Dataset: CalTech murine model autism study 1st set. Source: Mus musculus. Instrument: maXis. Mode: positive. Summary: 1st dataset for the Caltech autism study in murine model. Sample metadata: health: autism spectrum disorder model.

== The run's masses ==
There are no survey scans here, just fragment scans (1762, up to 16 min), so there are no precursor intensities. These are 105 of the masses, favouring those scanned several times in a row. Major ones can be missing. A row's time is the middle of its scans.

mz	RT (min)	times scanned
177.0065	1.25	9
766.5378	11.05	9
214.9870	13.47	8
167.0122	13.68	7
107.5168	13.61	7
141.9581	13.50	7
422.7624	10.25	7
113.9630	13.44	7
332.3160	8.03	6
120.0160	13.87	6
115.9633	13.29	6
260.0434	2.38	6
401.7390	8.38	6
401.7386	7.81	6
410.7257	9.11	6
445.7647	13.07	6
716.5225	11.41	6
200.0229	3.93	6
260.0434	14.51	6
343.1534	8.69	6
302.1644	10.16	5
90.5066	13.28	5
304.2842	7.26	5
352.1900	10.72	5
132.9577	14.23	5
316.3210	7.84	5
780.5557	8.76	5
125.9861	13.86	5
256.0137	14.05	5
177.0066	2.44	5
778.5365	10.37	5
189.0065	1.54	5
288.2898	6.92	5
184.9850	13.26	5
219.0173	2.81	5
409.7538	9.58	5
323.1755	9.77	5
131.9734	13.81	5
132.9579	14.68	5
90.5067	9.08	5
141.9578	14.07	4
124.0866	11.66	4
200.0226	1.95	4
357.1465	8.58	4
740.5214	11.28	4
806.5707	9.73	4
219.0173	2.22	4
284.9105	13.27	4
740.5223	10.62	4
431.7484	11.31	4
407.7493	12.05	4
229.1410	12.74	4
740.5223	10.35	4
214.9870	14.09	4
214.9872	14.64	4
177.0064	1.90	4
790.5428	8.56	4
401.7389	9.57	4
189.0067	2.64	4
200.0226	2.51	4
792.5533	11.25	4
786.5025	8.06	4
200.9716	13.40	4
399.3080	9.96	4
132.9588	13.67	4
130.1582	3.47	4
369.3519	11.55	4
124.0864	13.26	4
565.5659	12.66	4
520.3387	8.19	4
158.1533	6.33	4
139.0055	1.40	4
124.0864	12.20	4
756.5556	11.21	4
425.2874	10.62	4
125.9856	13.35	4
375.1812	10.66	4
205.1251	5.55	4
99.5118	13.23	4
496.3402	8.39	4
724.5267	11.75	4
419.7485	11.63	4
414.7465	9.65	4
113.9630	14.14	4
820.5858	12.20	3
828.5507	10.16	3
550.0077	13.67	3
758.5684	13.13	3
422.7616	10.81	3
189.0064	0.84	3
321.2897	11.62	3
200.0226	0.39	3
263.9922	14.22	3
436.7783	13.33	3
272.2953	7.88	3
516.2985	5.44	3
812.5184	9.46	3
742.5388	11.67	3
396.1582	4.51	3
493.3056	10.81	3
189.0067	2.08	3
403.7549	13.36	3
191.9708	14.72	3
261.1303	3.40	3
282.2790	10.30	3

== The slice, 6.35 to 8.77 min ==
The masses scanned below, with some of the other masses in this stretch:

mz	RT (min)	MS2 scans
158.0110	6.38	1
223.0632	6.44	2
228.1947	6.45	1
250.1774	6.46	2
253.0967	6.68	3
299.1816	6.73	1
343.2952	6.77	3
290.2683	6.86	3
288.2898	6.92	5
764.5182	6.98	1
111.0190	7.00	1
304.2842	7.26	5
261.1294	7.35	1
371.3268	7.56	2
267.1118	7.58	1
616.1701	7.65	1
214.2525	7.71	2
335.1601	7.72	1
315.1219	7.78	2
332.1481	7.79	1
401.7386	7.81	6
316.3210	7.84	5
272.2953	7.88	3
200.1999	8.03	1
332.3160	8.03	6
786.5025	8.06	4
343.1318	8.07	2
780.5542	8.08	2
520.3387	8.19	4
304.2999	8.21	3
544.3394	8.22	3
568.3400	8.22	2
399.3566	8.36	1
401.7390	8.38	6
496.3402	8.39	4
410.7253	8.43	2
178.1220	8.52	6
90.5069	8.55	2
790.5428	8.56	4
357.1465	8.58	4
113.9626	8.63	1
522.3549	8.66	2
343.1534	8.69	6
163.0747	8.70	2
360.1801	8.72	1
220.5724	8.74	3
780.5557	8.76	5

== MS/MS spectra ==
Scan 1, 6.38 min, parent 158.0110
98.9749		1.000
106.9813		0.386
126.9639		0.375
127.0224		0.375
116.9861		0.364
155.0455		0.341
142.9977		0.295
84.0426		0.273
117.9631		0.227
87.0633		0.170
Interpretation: Composition C2H8NO5S+; not identified further. This ion alone may not settle the call.

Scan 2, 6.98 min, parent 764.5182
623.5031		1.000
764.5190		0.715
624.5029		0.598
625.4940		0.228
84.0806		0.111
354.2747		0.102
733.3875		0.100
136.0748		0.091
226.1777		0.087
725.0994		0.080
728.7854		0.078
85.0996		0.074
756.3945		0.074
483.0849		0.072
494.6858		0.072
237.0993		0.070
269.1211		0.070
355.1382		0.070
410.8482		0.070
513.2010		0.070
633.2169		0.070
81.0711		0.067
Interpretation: Best ion formula, uncertain: C43H75NO8P+.
Assigned peaks: 84.0806 C5H10N+ | 136.0748 C8H10NO+ | 226.1777 C13H24NO2+ | 354.2747 C17H41NO4P+ | 623.5031 C41H67O4+ (loss of C2H8NO4P) | 625.4940 C37H70O5P+ (loss of C6H5NO3) | 764.5190 precursor

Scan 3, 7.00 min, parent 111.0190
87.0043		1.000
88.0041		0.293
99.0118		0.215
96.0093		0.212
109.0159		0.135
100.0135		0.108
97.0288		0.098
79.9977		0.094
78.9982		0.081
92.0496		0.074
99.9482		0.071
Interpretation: No formula scored well. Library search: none.

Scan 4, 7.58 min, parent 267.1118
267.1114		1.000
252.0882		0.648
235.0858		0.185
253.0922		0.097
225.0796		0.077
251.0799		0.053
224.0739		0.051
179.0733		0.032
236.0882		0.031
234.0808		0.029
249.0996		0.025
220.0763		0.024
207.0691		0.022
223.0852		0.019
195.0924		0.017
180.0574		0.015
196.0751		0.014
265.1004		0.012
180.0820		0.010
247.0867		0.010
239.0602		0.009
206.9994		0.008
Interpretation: Tentatively 1,4-bis(methylamino)anthracene-9,10-dione, CNc1ccc(NC)c2c1C(=O)c1ccccc1C2=O or a related isomer (C16H14N2O2, [M+H]+).
Assigned peaks: 235.0858 C15H11N2O+ (loss of CH4O) | 251.0799 C15H11N2O2+ (loss of CH4) | 252.0882 C15H12N2O2+• | 267.1114 precursor
Structure candidates for C16H14N2O2 [M+H]+, most likely first: 1,4-bis(methylamino)anthracene-9,10-dione, CNc1ccc(NC)c2c1C(=O)c1ccccc1C2=O: 0.37 | 1-amino-2-methyl-4-(methylamino)anthracene-9,10-dione, CNc1cc(C)c(N)c2c1C(=O)c1ccccc1C2=O: 0.04 | 1,8-bis(methylamino)anthracene-9,10-dione, CNc1cccc2c1C(=O)c1c(NC)cccc1C2=O: 0.03 | 1,5-bis(methylamino)anthracene-9,10-dione, CNc1cccc2c1C(=O)c1cccc(NC)c1C2=O: 0.03 | not listed: 0.53

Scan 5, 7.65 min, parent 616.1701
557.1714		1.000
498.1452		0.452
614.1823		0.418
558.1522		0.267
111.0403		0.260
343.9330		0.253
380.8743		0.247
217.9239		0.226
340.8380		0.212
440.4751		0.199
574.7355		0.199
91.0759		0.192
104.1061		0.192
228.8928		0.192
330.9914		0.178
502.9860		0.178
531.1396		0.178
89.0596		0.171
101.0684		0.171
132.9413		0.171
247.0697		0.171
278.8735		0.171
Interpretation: No formula scored well. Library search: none.

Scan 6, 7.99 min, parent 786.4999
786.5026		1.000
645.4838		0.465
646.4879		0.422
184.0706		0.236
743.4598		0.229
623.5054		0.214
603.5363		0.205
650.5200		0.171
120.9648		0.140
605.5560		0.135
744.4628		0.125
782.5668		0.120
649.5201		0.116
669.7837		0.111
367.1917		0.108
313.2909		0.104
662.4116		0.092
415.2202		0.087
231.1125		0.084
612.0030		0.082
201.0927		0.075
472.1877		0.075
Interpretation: Best ion formula, uncertain: C43H74NNaO8P+. This ion alone may not settle the call.

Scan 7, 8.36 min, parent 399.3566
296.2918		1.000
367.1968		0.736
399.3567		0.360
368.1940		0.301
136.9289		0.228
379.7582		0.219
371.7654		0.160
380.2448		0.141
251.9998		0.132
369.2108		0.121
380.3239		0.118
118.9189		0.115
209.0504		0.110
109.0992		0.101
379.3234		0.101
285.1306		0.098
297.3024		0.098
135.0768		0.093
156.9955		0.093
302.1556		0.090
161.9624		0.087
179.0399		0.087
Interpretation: Best ion formula, uncertain: C23H47N2O3+. Much of the strong signal is not assigned to this ion.

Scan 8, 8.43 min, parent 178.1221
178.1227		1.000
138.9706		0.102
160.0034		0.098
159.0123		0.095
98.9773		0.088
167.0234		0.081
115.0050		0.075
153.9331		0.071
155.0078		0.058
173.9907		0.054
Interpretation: Best ion formula, uncertain: C11H16NO+. This scan alone may not settle the call.

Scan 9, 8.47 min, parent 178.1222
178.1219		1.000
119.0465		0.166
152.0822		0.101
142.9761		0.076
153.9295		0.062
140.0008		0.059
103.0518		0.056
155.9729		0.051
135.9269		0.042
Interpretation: Best ion formula, uncertain: C11H16NO+.

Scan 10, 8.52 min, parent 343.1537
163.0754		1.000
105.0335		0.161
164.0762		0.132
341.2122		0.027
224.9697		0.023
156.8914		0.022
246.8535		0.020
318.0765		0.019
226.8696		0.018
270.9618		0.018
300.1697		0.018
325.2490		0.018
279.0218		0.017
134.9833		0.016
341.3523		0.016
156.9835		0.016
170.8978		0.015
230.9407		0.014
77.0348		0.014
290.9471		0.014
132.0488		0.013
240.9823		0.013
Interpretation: [M+H]+ of C20H22O5; best candidate, uncertain: Di(propylene glycol) dibenzoate, CC(COCC(C)OC(=O)c1ccccc1)OC(=O)c1ccccc1. This scan alone may not settle the call.
Assigned peaks: 105.0335 C7H5O+ | 163.0754 C10H11O2+ (loss of C10H12O3)
Structure candidates for C20H22O5 [M+H]+, most likely first: Di(propylene glycol) dibenzoate, CC(COCC(C)OC(=O)c1ccccc1)OC(=O)c1ccccc1: 0.55 | 3-(3-benzoyloxypropoxy)propyl benzoate, O=C(OCCCOCCCOC(=O)c1ccccc1)c1ccccc1: 0.04 | 2-(2-benzoyloxypropoxy)propyl benzoate, CC(COC(=O)c1ccccc1)OCC(C)OC(=O)c1ccccc1: 0.03 | not listed: 0.38

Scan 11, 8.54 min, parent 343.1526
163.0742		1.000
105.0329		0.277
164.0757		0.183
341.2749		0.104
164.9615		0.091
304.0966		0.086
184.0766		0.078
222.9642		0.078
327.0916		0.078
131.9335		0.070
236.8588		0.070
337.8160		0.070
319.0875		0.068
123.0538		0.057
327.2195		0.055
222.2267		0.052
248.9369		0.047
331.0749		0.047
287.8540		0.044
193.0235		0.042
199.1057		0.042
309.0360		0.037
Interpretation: [M+H]+ of C20H22O5; best candidate, uncertain: Di(propylene glycol) dibenzoate, CC(COCC(C)OC(=O)c1ccccc1)OC(=O)c1ccccc1. This scan alone may not settle the call.
Assigned peaks: 105.0329 C7H5O+ | 163.0742 C10H11O2+ (loss of C10H12O3)
Structure candidates for C20H22O5 [M+H]+, most likely first: Di(propylene glycol) dibenzoate, CC(COCC(C)OC(=O)c1ccccc1)OC(=O)c1ccccc1: 0.54 | 3-(3-benzoyloxypropoxy)propyl benzoate, O=C(OCCCOCCCOC(=O)c1ccccc1)c1ccccc1: 0.04 | 2-(2-benzoyloxypropoxy)propyl benzoate, CC(COC(=O)c1ccccc1)OCC(C)OC(=O)c1ccccc1: 0.03 | not listed: 0.39

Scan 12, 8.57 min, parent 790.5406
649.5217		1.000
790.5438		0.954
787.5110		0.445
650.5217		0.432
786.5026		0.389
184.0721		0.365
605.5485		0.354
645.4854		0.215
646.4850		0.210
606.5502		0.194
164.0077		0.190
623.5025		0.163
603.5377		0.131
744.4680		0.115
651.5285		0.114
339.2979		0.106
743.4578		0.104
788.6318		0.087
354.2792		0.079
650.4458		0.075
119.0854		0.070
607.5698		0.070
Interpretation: Losses from the precursor: C2H8NO4P to 649.5217. No formula scored well. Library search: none.

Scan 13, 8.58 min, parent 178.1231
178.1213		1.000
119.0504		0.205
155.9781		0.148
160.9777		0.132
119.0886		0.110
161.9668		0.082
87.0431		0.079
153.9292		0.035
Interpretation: Best ion formula, uncertain: C11H16NO+. This scan alone may not settle the call.

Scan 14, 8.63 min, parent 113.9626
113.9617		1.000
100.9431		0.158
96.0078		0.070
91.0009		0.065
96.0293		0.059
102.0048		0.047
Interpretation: Probably not a sample metabolite as such: iron adduct ion, FeC2H4NO+. This scan alone may not settle the call.

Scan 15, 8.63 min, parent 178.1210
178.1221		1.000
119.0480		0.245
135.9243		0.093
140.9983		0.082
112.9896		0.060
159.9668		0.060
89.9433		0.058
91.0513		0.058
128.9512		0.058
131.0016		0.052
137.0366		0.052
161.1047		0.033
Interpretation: Composition C11H16NO+; not identified further. This scan alone may not settle the call.

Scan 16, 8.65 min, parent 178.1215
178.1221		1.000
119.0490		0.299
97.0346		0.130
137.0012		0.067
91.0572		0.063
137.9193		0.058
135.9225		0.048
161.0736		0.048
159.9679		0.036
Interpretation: Best ion formula, uncertain: C11H16NO+.

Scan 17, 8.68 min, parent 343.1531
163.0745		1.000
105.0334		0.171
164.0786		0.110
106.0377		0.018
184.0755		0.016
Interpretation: [M+H]+ of C20H22O5; best candidate, uncertain: Di(propylene glycol) dibenzoate, CC(COCC(C)OC(=O)c1ccccc1)OC(=O)c1ccccc1. Class: Benzene and substituted derivatives.
Assigned peaks: 105.0334 C7H5O+ | 163.0745 C10H11O2+ (loss of C10H12O3)
Structure candidates for C20H22O5 [M+H]+, most likely first: Di(propylene glycol) dibenzoate, CC(COCC(C)OC(=O)c1ccccc1)OC(=O)c1ccccc1: 0.61 | 2-(2-benzoyloxypropoxy)propyl benzoate, CC(COC(=O)c1ccccc1)OCC(C)OC(=O)c1ccccc1: 0.11 | 3-(3-benzoyloxypropoxy)propyl benzoate, O=C(OCCCOCCCOC(=O)c1ccccc1)c1ccccc1: 0.10 | 2-(1-benzoyloxypropan-2-yloxy)propyl benzoate, CC(COC(=O)c1ccccc1)OC(C)COC(=O)c1ccccc1: 0.09 | not listed: 0.09

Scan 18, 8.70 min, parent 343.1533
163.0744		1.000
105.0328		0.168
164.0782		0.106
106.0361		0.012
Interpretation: [M+H]+ of C20H22O5; best candidate, uncertain: Di(propylene glycol) dibenzoate, CC(COCC(C)OC(=O)c1ccccc1)OC(=O)c1ccccc1.
Assigned peaks: 105.0328 C7H5O+ | 163.0744 C10H11O2+ (loss of C10H12O3)
Structure candidates for C20H22O5 [M+H]+, most likely first: Di(propylene glycol) dibenzoate, CC(COCC(C)OC(=O)c1ccccc1)OC(=O)c1ccccc1: 0.61 | 2-(2-benzoyloxypropoxy)propyl benzoate, CC(COC(=O)c1ccccc1)OCC(C)OC(=O)c1ccccc1: 0.11 | 3-(3-benzoyloxypropoxy)propyl benzoate, O=C(OCCCOCCCOC(=O)c1ccccc1)c1ccccc1: 0.10 | 2-(1-benzoyloxypropan-2-yloxy)propyl benzoate, CC(COC(=O)c1ccccc1)OC(C)COC(=O)c1ccccc1: 0.09 | not listed: 0.09

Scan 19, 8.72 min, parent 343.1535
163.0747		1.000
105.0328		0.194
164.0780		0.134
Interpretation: [M+H]+ of C20H22O5; best candidate, uncertain: Di(propylene glycol) dibenzoate, CC(COCC(C)OC(=O)c1ccccc1)OC(=O)c1ccccc1.
Assigned peaks: 105.0328 C7H5O+ | 163.0747 C10H11O2+ (loss of C10H12O3)
Structure candidates for C20H22O5 [M+H]+, most likely first: Di(propylene glycol) dibenzoate, CC(COCC(C)OC(=O)c1ccccc1)OC(=O)c1ccccc1: 0.61 | 2-(2-benzoyloxypropoxy)propyl benzoate, CC(COC(=O)c1ccccc1)OCC(C)OC(=O)c1ccccc1: 0.11 | 3-(3-benzoyloxypropoxy)propyl benzoate, O=C(OCCCOCCCOC(=O)c1ccccc1)c1ccccc1: 0.10 | 2-(1-benzoyloxypropan-2-yloxy)propyl benzoate, CC(COC(=O)c1ccccc1)OC(C)COC(=O)c1ccccc1: 0.09 | not listed: 0.09

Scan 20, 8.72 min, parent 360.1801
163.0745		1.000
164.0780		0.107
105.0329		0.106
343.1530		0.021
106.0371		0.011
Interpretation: This mass peaks at the same time as that of scan 10, and the two masses fit one molecule, C20H22O5, as [M+H]+ there and [M+NH4]+ here. [M+NH4]+ of C20H22O5; best candidate, uncertain: Di(propylene glycol) dibenzoate, CC(COCC(C)OC(=O)c1ccccc1)OC(=O)c1ccccc1.
Assigned peaks: 105.0329 C7H5O+ | 163.0745 C10H11O2+ (loss of C10H15NO3)
Structure candidates for C20H22O5 [M+NH4]+, most likely first: Di(propylene glycol) dibenzoate, CC(COCC(C)OC(=O)c1ccccc1)OC(=O)c1ccccc1: 0.63 | 2-(2-benzoyloxypropoxy)propyl benzoate, CC(COC(=O)c1ccccc1)OCC(C)OC(=O)c1ccccc1: 0.14 | 2-(1-benzoyloxypropan-2-yloxy)propyl benzoate, CC(COC(=O)c1ccccc1)OC(C)COC(=O)c1ccccc1: 0.06 | 3-(3-benzoyloxypropoxy)propyl benzoate, O=C(OCCCOCCCOC(=O)c1ccccc1)c1ccccc1: 0.04 | not listed: 0.13

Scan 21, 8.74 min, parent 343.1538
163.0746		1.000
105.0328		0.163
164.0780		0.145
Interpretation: [M+H]+ of C20H22O5; best candidate, uncertain: Di(propylene glycol) dibenzoate, CC(COCC(C)OC(=O)c1ccccc1)OC(=O)c1ccccc1.
Assigned peaks: 105.0328 C7H5O+ | 163.0746 C10H11O2+ (loss of C10H12O3)
Structure candidates for C20H22O5 [M+H]+, most likely first: Di(propylene glycol) dibenzoate, CC(COCC(C)OC(=O)c1ccccc1)OC(=O)c1ccccc1: 0.61 | 2-(2-benzoyloxypropoxy)propyl benzoate, CC(COC(=O)c1ccccc1)OCC(C)OC(=O)c1ccccc1: 0.11 | 3-(3-benzoyloxypropoxy)propyl benzoate, O=C(OCCCOCCCOC(=O)c1ccccc1)c1ccccc1: 0.10 | 2-(1-benzoyloxypropan-2-yloxy)propyl benzoate, CC(COC(=O)c1ccccc1)OC(C)COC(=O)c1ccccc1: 0.09 | not listed: 0.09

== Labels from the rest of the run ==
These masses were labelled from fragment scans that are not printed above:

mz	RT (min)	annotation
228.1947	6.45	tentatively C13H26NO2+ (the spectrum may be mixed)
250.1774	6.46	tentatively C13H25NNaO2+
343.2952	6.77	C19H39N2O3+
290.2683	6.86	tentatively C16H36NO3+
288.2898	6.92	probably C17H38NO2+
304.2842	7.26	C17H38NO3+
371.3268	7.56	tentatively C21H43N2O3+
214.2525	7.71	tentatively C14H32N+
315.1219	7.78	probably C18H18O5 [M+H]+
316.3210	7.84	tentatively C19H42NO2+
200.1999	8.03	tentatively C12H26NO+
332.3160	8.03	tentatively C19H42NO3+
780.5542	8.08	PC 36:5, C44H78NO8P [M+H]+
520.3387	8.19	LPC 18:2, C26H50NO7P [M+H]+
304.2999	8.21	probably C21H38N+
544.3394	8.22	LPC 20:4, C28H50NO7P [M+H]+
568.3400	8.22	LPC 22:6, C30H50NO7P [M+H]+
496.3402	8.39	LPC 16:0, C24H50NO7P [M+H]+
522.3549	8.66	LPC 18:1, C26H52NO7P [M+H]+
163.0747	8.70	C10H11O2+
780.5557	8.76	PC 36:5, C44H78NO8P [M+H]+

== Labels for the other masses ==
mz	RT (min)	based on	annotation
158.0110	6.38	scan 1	probably C2H8NO5S+
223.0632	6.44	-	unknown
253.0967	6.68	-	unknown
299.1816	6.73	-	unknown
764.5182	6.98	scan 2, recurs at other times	tentatively C43H75NO8P+ (perhaps background, or a peak's tail)
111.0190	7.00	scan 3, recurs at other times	unknown (perhaps background, or a peak's tail)
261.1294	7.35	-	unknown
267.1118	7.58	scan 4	tentatively 1,4-bis(methylamino)anthracene-9,10-dione or an isomer, C16H14N2O2 [M+H]+, usually a lab contaminant
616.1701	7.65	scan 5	unknown
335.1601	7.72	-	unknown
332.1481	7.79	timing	probably [M+NH4]+ of the molecule that gives 315.1219 (C18H18O5)
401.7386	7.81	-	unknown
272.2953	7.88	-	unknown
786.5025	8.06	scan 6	tentatively C43H74NNaO8P+
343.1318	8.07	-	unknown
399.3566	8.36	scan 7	tentatively C23H47N2O3+ (the spectrum may be mixed)
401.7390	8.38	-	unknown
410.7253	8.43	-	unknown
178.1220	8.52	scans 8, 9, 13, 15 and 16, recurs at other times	tentatively C11H16NO+ (perhaps background, or a peak's tail)
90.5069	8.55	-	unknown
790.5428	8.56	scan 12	unknown
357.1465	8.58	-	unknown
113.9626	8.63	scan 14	probably an iron adduct ion
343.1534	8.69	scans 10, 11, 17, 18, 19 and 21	tentatively Di(propylene glycol) dibenzoate, C20H22O5 [M+H]+, usually a lab contaminant
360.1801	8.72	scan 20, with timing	probably [M+NH4]+ of the molecule that gives 343.1534 (tentatively Di(propylene glycol) dibenzoate), usually a lab contaminant
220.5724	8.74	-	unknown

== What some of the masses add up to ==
- At 7.78 min, 2 masses probably come from one molecule, C18H18O5: 315.1219 [M+H]+ and 332.1481 [M+NH4]+.
- At 8.69 min, 2 masses probably come from one molecule, tentatively Di(propylene glycol) dibenzoate (C20H22O5), usually a lab contaminant: 343.1534 [M+H]+ and 360.1801 [M+NH4]+.